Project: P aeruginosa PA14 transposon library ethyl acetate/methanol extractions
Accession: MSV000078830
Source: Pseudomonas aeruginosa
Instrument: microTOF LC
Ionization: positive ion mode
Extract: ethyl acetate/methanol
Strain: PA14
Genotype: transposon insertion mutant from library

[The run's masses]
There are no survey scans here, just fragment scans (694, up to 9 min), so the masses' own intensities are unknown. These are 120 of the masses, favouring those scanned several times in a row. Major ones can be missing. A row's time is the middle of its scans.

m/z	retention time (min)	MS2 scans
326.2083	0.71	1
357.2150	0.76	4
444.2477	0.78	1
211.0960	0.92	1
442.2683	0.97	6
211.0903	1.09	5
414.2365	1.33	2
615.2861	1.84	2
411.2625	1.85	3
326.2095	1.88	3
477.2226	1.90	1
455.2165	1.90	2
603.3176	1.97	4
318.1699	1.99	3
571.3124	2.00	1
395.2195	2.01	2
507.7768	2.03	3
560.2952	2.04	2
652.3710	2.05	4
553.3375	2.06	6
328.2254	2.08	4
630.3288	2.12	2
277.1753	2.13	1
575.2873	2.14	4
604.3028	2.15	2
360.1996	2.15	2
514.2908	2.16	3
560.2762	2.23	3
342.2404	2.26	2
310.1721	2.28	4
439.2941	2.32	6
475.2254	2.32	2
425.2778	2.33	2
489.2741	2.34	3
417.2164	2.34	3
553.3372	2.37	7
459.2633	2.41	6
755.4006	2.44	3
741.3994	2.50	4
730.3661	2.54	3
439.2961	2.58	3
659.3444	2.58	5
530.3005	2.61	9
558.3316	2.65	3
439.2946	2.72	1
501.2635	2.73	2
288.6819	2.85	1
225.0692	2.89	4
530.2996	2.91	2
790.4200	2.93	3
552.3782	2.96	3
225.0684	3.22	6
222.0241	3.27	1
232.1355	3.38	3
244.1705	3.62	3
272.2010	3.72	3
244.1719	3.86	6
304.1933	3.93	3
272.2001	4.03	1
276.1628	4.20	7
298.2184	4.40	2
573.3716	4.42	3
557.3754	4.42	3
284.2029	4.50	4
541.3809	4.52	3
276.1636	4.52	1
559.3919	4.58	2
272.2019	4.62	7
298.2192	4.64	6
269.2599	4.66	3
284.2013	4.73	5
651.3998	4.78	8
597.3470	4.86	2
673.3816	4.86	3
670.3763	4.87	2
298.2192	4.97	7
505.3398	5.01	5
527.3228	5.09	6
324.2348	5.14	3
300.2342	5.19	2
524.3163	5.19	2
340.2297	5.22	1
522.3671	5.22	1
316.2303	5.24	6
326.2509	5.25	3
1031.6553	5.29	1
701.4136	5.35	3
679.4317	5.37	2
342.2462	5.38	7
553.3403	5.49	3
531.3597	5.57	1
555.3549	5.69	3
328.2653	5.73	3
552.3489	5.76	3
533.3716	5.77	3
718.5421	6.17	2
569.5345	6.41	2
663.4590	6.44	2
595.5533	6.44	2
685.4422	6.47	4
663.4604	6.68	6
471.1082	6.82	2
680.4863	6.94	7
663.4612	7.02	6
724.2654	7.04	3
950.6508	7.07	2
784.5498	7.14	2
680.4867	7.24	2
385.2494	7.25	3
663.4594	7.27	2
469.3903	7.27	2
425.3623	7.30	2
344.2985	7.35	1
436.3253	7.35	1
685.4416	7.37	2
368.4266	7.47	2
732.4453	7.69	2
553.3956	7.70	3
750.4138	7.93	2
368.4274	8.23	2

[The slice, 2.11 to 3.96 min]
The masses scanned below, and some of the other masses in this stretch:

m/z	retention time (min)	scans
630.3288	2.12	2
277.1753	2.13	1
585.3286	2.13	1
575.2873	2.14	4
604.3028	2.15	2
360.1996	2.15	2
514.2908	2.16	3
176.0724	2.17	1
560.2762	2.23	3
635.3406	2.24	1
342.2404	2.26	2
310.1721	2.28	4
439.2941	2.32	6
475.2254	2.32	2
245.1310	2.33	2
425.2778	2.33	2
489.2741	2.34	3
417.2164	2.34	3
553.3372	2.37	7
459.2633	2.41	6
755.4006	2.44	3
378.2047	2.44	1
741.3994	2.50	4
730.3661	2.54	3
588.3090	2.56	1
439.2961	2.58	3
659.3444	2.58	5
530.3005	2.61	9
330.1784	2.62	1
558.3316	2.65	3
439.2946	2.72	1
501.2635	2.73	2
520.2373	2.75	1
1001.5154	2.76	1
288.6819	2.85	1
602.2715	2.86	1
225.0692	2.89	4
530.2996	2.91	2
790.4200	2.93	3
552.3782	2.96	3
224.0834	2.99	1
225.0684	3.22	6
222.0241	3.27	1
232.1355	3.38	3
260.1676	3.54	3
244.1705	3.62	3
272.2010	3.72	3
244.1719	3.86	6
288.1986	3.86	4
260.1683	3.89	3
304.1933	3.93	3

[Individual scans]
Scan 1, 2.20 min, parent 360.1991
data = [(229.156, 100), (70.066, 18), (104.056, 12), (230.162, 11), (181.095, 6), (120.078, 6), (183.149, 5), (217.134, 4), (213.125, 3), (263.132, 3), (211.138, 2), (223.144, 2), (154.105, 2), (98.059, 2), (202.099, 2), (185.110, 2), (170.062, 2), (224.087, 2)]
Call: Tentative composition C16H30N3O4S+. A better scan would help confirm this. Estimated probability 0.63.
Ranked candidates for C16H29N3O4S [M+H]+: Met-Pro-Ile, CCC(C)C(NC(=O)C1CCCN1C(=O)C(N)CCSC)C(=O)O: 21% | Met-Pro-Leu, CSCCC(N)C(=O)N1CCCC1C(=O)NC(CC(C)C)C(=O)O: 4% | not listed: 75%
Peak formulas, by exact mass: 229.156 C11H21N2O3+ | 217.134 C13H17N2O+ | 183.149 C10H19N2O+ | 181.095 C9H13N2O2+ | 120.078 C3H10N3O2+ | 70.066 C4H8N+

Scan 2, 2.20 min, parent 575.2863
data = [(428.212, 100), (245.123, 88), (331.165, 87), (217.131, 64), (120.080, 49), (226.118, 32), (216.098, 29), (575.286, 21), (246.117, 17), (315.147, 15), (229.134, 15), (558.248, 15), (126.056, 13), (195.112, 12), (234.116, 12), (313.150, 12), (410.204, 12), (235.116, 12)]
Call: [M+H]+ of C27H38N6O8; a weak lead is NC(=O)CCC(NC(=O)C1CCCN1C(=O)C1CCCN1C(=O)C(N)Cc1ccccc1)C(=O)NC(CO)C(=O)O or something close to it. A better scan would help confirm this. Estimated probability 0.69.
Peak formulas, by exact mass: 575.286 precursor | 246.117 C8H16N5O4+ | 229.134 C14H17N2O+ | 226.118 C10H16N3O3+ | 216.098 C8H14N3O4+ | 195.112 C10H15N2O2+ | 126.056 C6H8NO2+ | 120.080 C8H10N+

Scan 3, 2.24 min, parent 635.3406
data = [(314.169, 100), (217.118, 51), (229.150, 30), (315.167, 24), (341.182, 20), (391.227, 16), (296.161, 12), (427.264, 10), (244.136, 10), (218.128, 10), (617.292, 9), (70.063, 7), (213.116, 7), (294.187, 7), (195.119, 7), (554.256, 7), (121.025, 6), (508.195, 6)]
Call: Tentative composition C30H47N6O9+. A better scan would help confirm this. Estimated probability 0.71.
Peak formulas, by exact mass: 554.256 C28H36N5O7+ | 296.161 C14H22N3O4+ | 294.187 C20H24NO+ | 244.136 C15H18NO2+ | 218.128 C12H16N3O+ | 70.063 C4H8N+

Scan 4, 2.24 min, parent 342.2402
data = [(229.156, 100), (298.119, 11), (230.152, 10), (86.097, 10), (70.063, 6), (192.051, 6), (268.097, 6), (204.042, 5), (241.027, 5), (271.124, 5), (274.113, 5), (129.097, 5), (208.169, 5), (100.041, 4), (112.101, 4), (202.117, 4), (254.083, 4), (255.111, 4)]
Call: [M+H]+ of C17H31N3O4; a weak lead is diprotin A, CCC(C)C(N)C(=O)N1CCCC1C(=O)NC(C(=O)O)C(C)CC or something close to it. Estimated probability 0.56.
Ranked candidates for C17H31N3O4 [M+H]+: diprotin A, CCC(C)C(N)C(=O)N1CCCC1C(=O)NC(C(=O)O)C(C)CC: 34% | not listed: 66%
Peak formulas, by exact mass: 208.169 C13H22NO+ | 202.117 C8H16N3O3+ | 100.041 C4H6NO2+ | 86.097 C5H12N+ | 70.063 C4H8N+

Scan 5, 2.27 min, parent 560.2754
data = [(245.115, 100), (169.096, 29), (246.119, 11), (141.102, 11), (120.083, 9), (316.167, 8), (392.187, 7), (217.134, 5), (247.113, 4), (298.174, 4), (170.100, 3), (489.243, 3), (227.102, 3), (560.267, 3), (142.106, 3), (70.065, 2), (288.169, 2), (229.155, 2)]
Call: [M+H]+ of C27H37N5O8; probably CC(N)C(=O)N1CCCC1C(=O)NC(Cc1ccccc1)C(=O)N1CCCC1C(=O)NC(CCC(=O)O)C(=O)O or a near isomer. Estimated probability 0.76.
Peak formulas, by exact mass: 560.267 precursor | 392.187 C24H26NO4+ | 217.134 C13H17N2O+ | 169.096 C8H13N2O2+ | 141.102 C7H13N2O+ | 120.083 C8H10N+

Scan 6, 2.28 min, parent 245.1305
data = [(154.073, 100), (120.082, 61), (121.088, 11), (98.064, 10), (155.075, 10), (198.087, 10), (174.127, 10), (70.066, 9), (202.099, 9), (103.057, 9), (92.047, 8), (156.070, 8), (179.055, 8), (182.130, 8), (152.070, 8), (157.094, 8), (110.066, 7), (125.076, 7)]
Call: [M+H]+ of C14H16N2O2; a weak lead is cyclo(L-Phe-D-Pro), O=C1NC(Cc2ccccc2)C(=O)N2CCCC12 or something close to it. Estimated probability 0.56.
Peak formulas, by exact mass: 174.127 C12H16N+ | 152.070 C8H10NO2+ | 120.082 C8H10N+ | 70.066 C4H8N+

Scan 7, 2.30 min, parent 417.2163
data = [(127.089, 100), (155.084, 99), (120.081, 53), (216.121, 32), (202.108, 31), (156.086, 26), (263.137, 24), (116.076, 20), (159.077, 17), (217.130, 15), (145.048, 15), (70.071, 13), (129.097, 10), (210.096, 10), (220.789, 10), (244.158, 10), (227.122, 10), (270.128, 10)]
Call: C21H29N4O5+; most likely C21H28N4O5 as [M+H]+. No structure assigned. Estimated probability 0.86. Class: Polypeptides. A better scan would help confirm this.
Ranked candidates for C21H28N4O5 [M+H]+: NCC(=O)N1CCCC1C(=O)NC(Cc1ccccc1)C(=O)N1CCCC1C(=O)O (in silico): 12% | not listed: 88%
Peak formulas, by exact mass: 270.128 C20H16N+ | 217.130 C8H17N4O3+ | 202.108 C9H16NO4+ | 159.077 C6H11N2O3+ | 155.084 C12H11+ | 120.081 C8H10N+

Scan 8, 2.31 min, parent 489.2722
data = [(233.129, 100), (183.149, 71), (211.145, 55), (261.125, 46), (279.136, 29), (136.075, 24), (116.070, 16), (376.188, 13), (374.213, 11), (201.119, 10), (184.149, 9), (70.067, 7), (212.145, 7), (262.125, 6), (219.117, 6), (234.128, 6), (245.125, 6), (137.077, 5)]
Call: [M+H]+ of C25H36N4O6; a weak lead is CC(C)CC(N)C(=O)N1CCCC1C(=O)NC(Cc1ccc(O)cc1)C(=O)N1CCCC1C(=O)O or something close to it. Estimated probability 0.52. Class: Polypeptides.
Ranked candidates for C25H36N4O6 [M+H]+: CC(C)CC(N)C(=O)N1CCCC1C(=O)NC(Cc1ccc(O)cc1)C(=O)N1CCCC1C(=O)O: 34% | CCC(C)C(N)C(=O)N1CCCC1C(=O)NC(Cc1ccc(O)cc1)C(=O)N1CCCC1C(=O)O (in silico): 6% | not listed: 60%
Peak formulas, by exact mass: 262.125 C18H16NO+ | 234.128 C17H16N+ | 233.129 C13H17N2O2+ | 219.117 C17H15+ | 212.145 C15H18N+ | 211.145 C11H19N2O2+ | 183.149 C10H19N2O+ | 136.075 C8H10NO+ | 116.070 C5H10NO2+ | 70.067 C4H8N+

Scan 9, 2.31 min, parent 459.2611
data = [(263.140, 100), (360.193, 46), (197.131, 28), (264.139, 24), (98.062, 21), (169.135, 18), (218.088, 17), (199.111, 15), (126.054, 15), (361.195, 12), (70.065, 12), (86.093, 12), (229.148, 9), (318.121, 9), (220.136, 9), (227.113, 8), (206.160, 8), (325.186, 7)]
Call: Tentative composition C24H35N4O5+. Estimated probability 0.63.
Ranked candidates for C24H34N4O5 [M+H]+: CC(C)C(N)C(=O)N1CCCC1C(=O)N1CCCC1C(=O)NC(Cc1ccccc1)C(=O)O (in silico): 11% | not listed: 89%
Peak formulas, by exact mass: 360.193 C19H26N3O4+ | 325.186 C15H25N4O4+ | 264.139 C18H18NO+ | 227.113 C9H15N4O3+ | 220.136 C13H18NO2+ | 199.111 C14H15O+ | 169.135 C9H17N2O+ | 126.054 C6H8NO2+ | 98.062 C5H8NO+ | 70.065 C4H8N+

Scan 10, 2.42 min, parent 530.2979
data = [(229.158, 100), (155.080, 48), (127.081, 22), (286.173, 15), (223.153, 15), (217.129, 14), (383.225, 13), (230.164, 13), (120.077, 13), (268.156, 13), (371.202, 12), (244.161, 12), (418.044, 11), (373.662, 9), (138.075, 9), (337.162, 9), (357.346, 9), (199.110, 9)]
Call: [M+H]+ of C27H39N5O6; a weak lead is CCC(C)C(NC(=O)C1CCCN1C(=O)CNC(=O)C1CCCN1C(=O)C(N)Cc1ccccc1)C(=O)O or something close to it. Estimated probability 0.52. Class: Polypeptides. A better scan would help confirm this.
Ranked candidates for C27H39N5O6 [M+H]+: CCC(C)C(NC(=O)C1CCCN1C(=O)CNC(=O)C1CCCN1C(=O)C(N)Cc1ccccc1)C(=O)O: 33% | CC(C)CC(NC(=O)C1CCCN1C(=O)CNC(=O)C1CCCN1C(=O)C(N)Cc1ccccc1)C(=O)O (in silico): 7% | CCC(C)C(NC(=O)C1CCCN1C(=O)C(Cc1ccccc1)NC(=O)C1CCCN1C(=O)CN)C(=O)O: 3% | not listed: 57%
Peak formulas, by exact mass: 230.164 C14H20N3+ | 229.158 C16H21O+ | 217.129 C8H17N4O3+ | 138.075 C4H12NO4+ | 120.077 C3H10N3O2+

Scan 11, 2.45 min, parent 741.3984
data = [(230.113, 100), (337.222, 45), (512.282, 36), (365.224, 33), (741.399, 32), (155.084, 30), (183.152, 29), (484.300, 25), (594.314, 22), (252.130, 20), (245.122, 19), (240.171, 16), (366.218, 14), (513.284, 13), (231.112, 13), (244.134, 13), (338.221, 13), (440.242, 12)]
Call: [M+H]+ of C36H52N8O9; a weak lead is CCC(C)C(NC(=O)C1CCCN1C(=O)CNC(=O)C1CCCN1C(=O)C(N)Cc1ccccc1)C(=O)N1CCCC1C(=O)NC(CC(N)=O)C(=O)O or something close to it. Estimated probability 0.56.
Peak formulas, by exact mass: 741.399 precursor | 252.130 C7H18N5O5+ | 240.171 C12H22N3O2+ | 155.084 C12H11+

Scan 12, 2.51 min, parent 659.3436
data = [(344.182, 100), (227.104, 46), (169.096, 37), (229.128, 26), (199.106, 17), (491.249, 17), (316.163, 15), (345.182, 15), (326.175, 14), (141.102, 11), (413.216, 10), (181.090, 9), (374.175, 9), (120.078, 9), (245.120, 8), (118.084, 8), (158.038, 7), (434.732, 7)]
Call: C32H47N6O9+; most likely C32H46N6O9 as [M+H]+. No structure assigned. A better scan would help confirm this. Estimated probability 0.70.
Ranked candidates for C32H46N6O9 [M+H]+: CC(N)C(=O)N1CCCC1C(=O)NC(Cc1ccccc1)C(=O)N1CCCC1C(=O)NC(CCC(=O)O)C(=O)NC(C(=O)O)C(C)C (in silico): 15% | not listed: 85%
Peak formulas, by exact mass: 326.175 C20H24NO3+ | 229.128 C9H17N4O3+ | 169.096 C8H13N2O2+ | 141.102 C7H13N2O+

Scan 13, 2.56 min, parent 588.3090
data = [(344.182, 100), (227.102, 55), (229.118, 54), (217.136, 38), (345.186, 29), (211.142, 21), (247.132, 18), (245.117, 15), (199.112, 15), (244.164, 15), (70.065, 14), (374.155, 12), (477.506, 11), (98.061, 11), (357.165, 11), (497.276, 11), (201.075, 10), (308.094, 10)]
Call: C29H42N5O8+; most likely C29H41N5O8 as [M+H]+. No structure assigned. A better scan would help confirm this. Estimated probability 0.81.
Peak formulas, by exact mass: 497.276 C27H37N4O5+ | 374.155 C15H24N3O8+ | 357.165 C16H25N2O7+ | 247.132 C15H19O3+ | 245.117 C15H17O3+ | 244.164 C11H22N3O3+ | 229.118 C10H17N2O4+ | 227.102 C10H15N2O4+ | 217.136 C13H17N2O+ | 199.112 C14H15O+ | 98.061 C5H8NO+ | 70.065 C4H8N+

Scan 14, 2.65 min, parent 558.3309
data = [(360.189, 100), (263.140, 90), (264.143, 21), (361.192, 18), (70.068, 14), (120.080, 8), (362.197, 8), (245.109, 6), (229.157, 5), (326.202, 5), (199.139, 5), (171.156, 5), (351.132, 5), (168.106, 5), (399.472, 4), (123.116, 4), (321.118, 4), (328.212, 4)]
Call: [M+H]+ of C29H43N5O6; probably CC(C)C(N)C(=O)NC(C(=O)N1CCCC1C(=O)N1CCCC1C(=O)NC(Cc1ccccc1)C(=O)O)C(C)C or a near isomer. Estimated probability 0.75. Class: Polypeptides.
Peak formulas, by exact mass: 351.132 C15H19N4O6+ | 326.202 C11H28N5O6+ | 321.118 C14H17N4O5+ | 263.140 C14H19N2O3+ | 245.109 C17H13N2+ | 123.116 C9H15+ | 120.080 C8H10N+

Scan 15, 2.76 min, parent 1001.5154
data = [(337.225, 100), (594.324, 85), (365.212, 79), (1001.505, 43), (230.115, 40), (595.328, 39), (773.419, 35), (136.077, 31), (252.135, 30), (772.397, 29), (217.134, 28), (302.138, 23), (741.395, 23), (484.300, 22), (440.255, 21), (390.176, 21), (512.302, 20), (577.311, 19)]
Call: Tentative composition C50H69N10O12+. Estimated probability 0.53.
Ranked candidates for C50H68N10O12 [M+H]+: CCC(C)C(NC(=O)C1CCCN1C(=O)CNC(=O)C1CCCN1C(=O)C(Cc1ccccc1)NC(=O)C1CCCN1C(=O)C(N)Cc1ccc(O)cc1)C(=O)N1CCCC1C(=O)NC(CC(N)=O)C(=O)O: 22% | not listed: 78%
Peak formulas, by exact mass: 1001.505 precursor | 252.135 C12H18N3O3+ | 217.134 C13H17N2O+ | 136.077 C8H10NO+

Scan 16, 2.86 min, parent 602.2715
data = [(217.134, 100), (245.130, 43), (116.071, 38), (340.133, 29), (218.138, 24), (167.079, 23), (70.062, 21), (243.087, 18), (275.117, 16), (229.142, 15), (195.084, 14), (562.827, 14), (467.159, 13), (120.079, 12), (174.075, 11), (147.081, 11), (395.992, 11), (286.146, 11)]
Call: Tentative composition C29H40N5O7S+. A better scan would help confirm this. Estimated probability 0.72.
Ranked candidates for C29H39N5O7S [M+H]+: CSCCC(NC(=O)C1CCC(=O)N1)C(=O)N1CCCC1C(=O)NC(Cc1ccccc1)C(=O)N1CCCC1C(=O)O (in silico): 14% | not listed: 86%
Peak formulas, by exact mass: 217.134 C13H17N2O+ | 195.084 C11H15OS+ | 174.075 C7H12NO4+ | 147.081 C10H11O+ | 120.079 C8H10N+ | 116.071 C5H10NO2+

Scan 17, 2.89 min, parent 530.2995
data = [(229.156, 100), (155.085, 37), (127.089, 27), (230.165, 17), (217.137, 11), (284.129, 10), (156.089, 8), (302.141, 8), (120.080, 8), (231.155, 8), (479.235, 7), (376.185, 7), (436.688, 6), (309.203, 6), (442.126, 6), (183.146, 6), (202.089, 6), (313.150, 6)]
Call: [M+H]+ of C27H39N5O6; a weak lead is CCC(C)C(NC(=O)C1CCCN1C(=O)CNC(=O)C1CCCN1C(=O)C(N)Cc1ccccc1)C(=O)O or something close to it. Estimated probability 0.52. Class: Polypeptides. A better scan would help confirm this.
Ranked candidates for C27H39N5O6 [M+H]+: CCC(C)C(NC(=O)C1CCCN1C(=O)CNC(=O)C1CCCN1C(=O)C(N)Cc1ccccc1)C(=O)O: 33% | CC(C)CC(NC(=O)C1CCCN1C(=O)CNC(=O)C1CCCN1C(=O)C(N)Cc1ccccc1)C(=O)O (in silico): 7% | CCC(C)C(NC(=O)C1CCCN1C(=O)C(Cc1ccccc1)NC(=O)C1CCCN1C(=O)CN)C(=O)O: 3% | not listed: 57%
Peak formulas, by exact mass: 376.185 C19H26N3O5+ | 313.150 C13H21N4O5+ | 302.141 C17H20NO4+ | 284.129 C17H18NO3+ | 230.165 C14H20N3+ | 229.156 C11H21N2O3+ | 155.085 C12H11+ | 120.080 C8H10N+

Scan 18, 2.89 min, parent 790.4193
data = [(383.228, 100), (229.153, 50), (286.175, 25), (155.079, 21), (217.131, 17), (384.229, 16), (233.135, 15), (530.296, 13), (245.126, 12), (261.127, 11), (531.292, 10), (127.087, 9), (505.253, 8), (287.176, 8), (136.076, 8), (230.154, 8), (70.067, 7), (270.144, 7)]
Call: [M+H]+ of C41H55N7O9; a weak lead is CCC(C)C(NC(=O)C1CCCN1C(=O)CNC(=O)C1CCCN1C(=O)C(Cc1ccccc1)NC(=O)C1CCCN1C(=O)C(N)Cc1ccc(O)cc1)C(=O)O or something close to it. Estimated probability 0.58.
Peak formulas, by exact mass: 261.127 C19H17O+ | 233.135 C7H17N6O3+ | 229.153 C11H21N2O3+ | 136.076 C8H10NO+ | 127.087 C6H11N2O+

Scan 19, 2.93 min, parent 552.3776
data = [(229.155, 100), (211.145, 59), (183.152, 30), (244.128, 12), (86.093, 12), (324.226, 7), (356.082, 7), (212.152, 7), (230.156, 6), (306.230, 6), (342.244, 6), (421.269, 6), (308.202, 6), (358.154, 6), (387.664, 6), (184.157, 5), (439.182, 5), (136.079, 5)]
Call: C28H50N5O6+; most likely C28H49N5O6 as [M+H]+. No structure assigned. Estimated probability 0.75.
Ranked candidates for C28H49N5O6 [M+H]+: CC(C)CC(N)C(=O)N1CCCC1C(=O)NC(CC(C)C)C(=O)N1CCCC1C(=O)NC(CC(C)C)C(=O)O: 15% | CCC(C)C(N)C(=O)N1CCCC1C(=O)NC(C(=O)N1CCCC1C(=O)NC(C(=O)O)C(C)CC)C(C)CC (in silico): 3% | not listed: 82%
Peak formulas, by exact mass: 421.269 C23H37N2O5+ | 342.244 C22H32NO2+ | 229.155 C11H21N2O3+ | 211.145 C11H19N2O2+

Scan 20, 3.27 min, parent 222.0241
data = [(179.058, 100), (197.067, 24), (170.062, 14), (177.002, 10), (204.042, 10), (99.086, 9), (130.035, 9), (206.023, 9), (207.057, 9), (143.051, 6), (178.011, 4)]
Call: Likely calcium adduct ion: CaC9H12NOS+. Estimated probability 0.74.

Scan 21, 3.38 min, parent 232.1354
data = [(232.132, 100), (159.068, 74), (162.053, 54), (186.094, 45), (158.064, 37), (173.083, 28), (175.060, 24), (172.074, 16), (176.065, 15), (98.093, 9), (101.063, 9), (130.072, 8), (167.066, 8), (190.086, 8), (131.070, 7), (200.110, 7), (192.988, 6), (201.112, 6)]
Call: C14H18NO2+; most likely C14H17NO2 as [M+H]+. No structure assigned.

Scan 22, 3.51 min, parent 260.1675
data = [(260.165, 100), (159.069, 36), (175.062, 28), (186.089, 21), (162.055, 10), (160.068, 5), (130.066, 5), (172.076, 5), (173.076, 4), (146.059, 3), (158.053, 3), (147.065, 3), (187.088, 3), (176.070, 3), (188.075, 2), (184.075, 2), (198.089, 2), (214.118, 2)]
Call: Likely calcium adduct ion: CaC15H26N+. Estimated probability 0.70.

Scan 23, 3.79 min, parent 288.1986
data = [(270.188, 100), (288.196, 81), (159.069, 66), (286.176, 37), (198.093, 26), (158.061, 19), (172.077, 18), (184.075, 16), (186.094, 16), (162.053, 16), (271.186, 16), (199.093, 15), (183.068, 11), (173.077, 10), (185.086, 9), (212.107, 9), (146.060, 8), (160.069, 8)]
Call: Tentative composition C18H26NO2+. Estimated probability 0.53.
Peak formulas, by exact mass: 288.196 precursor | 270.188 C18H24NO+ | 172.077 C11H10NO+ | 158.061 C10H8NO+ | 146.060 C9H8NO+

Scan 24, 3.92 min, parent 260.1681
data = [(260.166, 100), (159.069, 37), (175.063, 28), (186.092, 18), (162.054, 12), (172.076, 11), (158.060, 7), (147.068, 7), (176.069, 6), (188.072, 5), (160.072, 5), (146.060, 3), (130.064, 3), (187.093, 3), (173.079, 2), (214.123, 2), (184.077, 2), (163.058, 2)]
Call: Likely calcium adduct ion: CaC15H26N+. Estimated probability 0.70.

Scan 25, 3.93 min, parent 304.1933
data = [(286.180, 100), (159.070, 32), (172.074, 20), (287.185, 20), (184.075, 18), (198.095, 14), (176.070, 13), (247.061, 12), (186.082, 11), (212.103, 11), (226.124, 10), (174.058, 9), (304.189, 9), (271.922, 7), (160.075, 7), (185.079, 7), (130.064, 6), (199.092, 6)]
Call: Tentative composition C18H26NO3+. Estimated probability 0.57.
Peak formulas, by exact mass: 304.189 precursor | 286.180 C18H24NO2+ | 226.124 C15H16NO+ | 176.070 C10H10NO2+ | 172.074 C11H10NO+ | 130.064 C9H8N+

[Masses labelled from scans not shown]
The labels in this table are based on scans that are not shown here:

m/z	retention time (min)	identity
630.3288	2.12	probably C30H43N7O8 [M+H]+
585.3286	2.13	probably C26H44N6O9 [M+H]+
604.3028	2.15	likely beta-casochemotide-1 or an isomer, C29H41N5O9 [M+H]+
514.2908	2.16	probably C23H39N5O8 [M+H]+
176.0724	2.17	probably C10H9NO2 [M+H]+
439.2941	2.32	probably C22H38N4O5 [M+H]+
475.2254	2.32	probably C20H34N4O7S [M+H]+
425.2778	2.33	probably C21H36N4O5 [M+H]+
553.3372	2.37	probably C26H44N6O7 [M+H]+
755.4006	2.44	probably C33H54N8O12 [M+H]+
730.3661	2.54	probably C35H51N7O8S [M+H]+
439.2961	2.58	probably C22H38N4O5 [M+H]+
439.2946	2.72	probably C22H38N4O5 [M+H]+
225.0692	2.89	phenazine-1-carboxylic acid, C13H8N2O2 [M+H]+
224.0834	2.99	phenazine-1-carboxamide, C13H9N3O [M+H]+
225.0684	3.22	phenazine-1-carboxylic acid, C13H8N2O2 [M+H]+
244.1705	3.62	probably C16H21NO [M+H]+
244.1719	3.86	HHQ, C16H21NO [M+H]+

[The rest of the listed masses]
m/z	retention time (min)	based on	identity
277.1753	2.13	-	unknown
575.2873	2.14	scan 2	tentatively NC(=O)CCC(NC(=O)C1CCCN1C(=O)C1CCCN1C(=O)C(N)Cc1ccccc1)C(=O)NC(CO)C(=O)O or an isomer, C27H38N6O8 [M+H]+
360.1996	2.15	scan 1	tentatively C16H30N3O4S+
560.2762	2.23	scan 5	likely CC(N)C(=O)N1CCCC1C(=O)NC(Cc1ccccc1)C(=O)N1CCCC1C(=O)NC(CCC(=O)O)C(=O)O or an isomer, C27H37N5O8 [M+H]+
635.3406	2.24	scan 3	tentatively C30H47N6O9+
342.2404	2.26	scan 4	tentatively diprotin A or an isomer, C17H31N3O4 [M+H]+
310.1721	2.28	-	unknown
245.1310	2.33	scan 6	tentatively cyclo(L-Phe-D-Pro) or an isomer, C14H16N2O2 [M+H]+
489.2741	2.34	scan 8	tentatively CC(C)CC(N)C(=O)N1CCCC1C(=O)NC(Cc1ccc(O)cc1)C(=O)N1CCCC1C(=O)O or an isomer, C25H36N4O6 [M+H]+
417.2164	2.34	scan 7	probably C21H28N4O5 [M+H]+
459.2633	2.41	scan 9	tentatively C24H35N4O5+
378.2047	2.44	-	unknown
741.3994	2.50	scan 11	tentatively CCC(C)C(NC(=O)C1CCCN1C(=O)CNC(=O)C1CCCN1C(=O)C(N)Cc1ccccc1)C(=O)N1CCCC1C(=O)NC(CC(N)=O)C(=O)O or an isomer, C36H52N8O9 [M+H]+
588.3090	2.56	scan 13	probably C29H41N5O8 [M+H]+
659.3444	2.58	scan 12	probably C32H46N6O9 [M+H]+
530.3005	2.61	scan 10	tentatively CCC(C)C(NC(=O)C1CCCN1C(=O)CNC(=O)C1CCCN1C(=O)C(N)Cc1ccccc1)C(=O)O or an isomer, C27H39N5O6 [M+H]+
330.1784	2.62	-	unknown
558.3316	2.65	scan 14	likely CC(C)C(N)C(=O)NC(C(=O)N1CCCC1C(=O)N1CCCC1C(=O)NC(Cc1ccccc1)C(=O)O)C(C)C or an isomer, C29H43N5O6 [M+H]+
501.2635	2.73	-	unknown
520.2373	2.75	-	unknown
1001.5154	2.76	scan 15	tentatively C50H69N10O12+
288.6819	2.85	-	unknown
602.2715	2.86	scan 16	tentatively C29H40N5O7S+
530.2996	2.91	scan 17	tentatively CCC(C)C(NC(=O)C1CCCN1C(=O)CNC(=O)C1CCCN1C(=O)C(N)Cc1ccccc1)C(=O)O or an isomer, C27H39N5O6 [M+H]+
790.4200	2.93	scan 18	tentatively CCC(C)C(NC(=O)C1CCCN1C(=O)CNC(=O)C1CCCN1C(=O)C(Cc1ccccc1)NC(=O)C1CCCN1C(=O)C(N)Cc1ccc(O)cc1)C(=O)O or an isomer, C41H55N7O9 [M+H]+
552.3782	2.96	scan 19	probably C28H49N5O6 [M+H]+
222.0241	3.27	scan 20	probably a calcium adduct ion
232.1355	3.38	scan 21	probably C14H17NO2 [M+H]+
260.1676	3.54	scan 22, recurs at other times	probably a calcium adduct ion (perhaps background, or a peak's tail)
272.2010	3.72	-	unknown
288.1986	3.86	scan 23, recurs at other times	tentatively C18H26NO2+ (perhaps background, or a peak's tail)
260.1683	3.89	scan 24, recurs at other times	probably a calcium adduct ion (perhaps background, or a peak's tail)
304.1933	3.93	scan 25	tentatively C18H26NO3+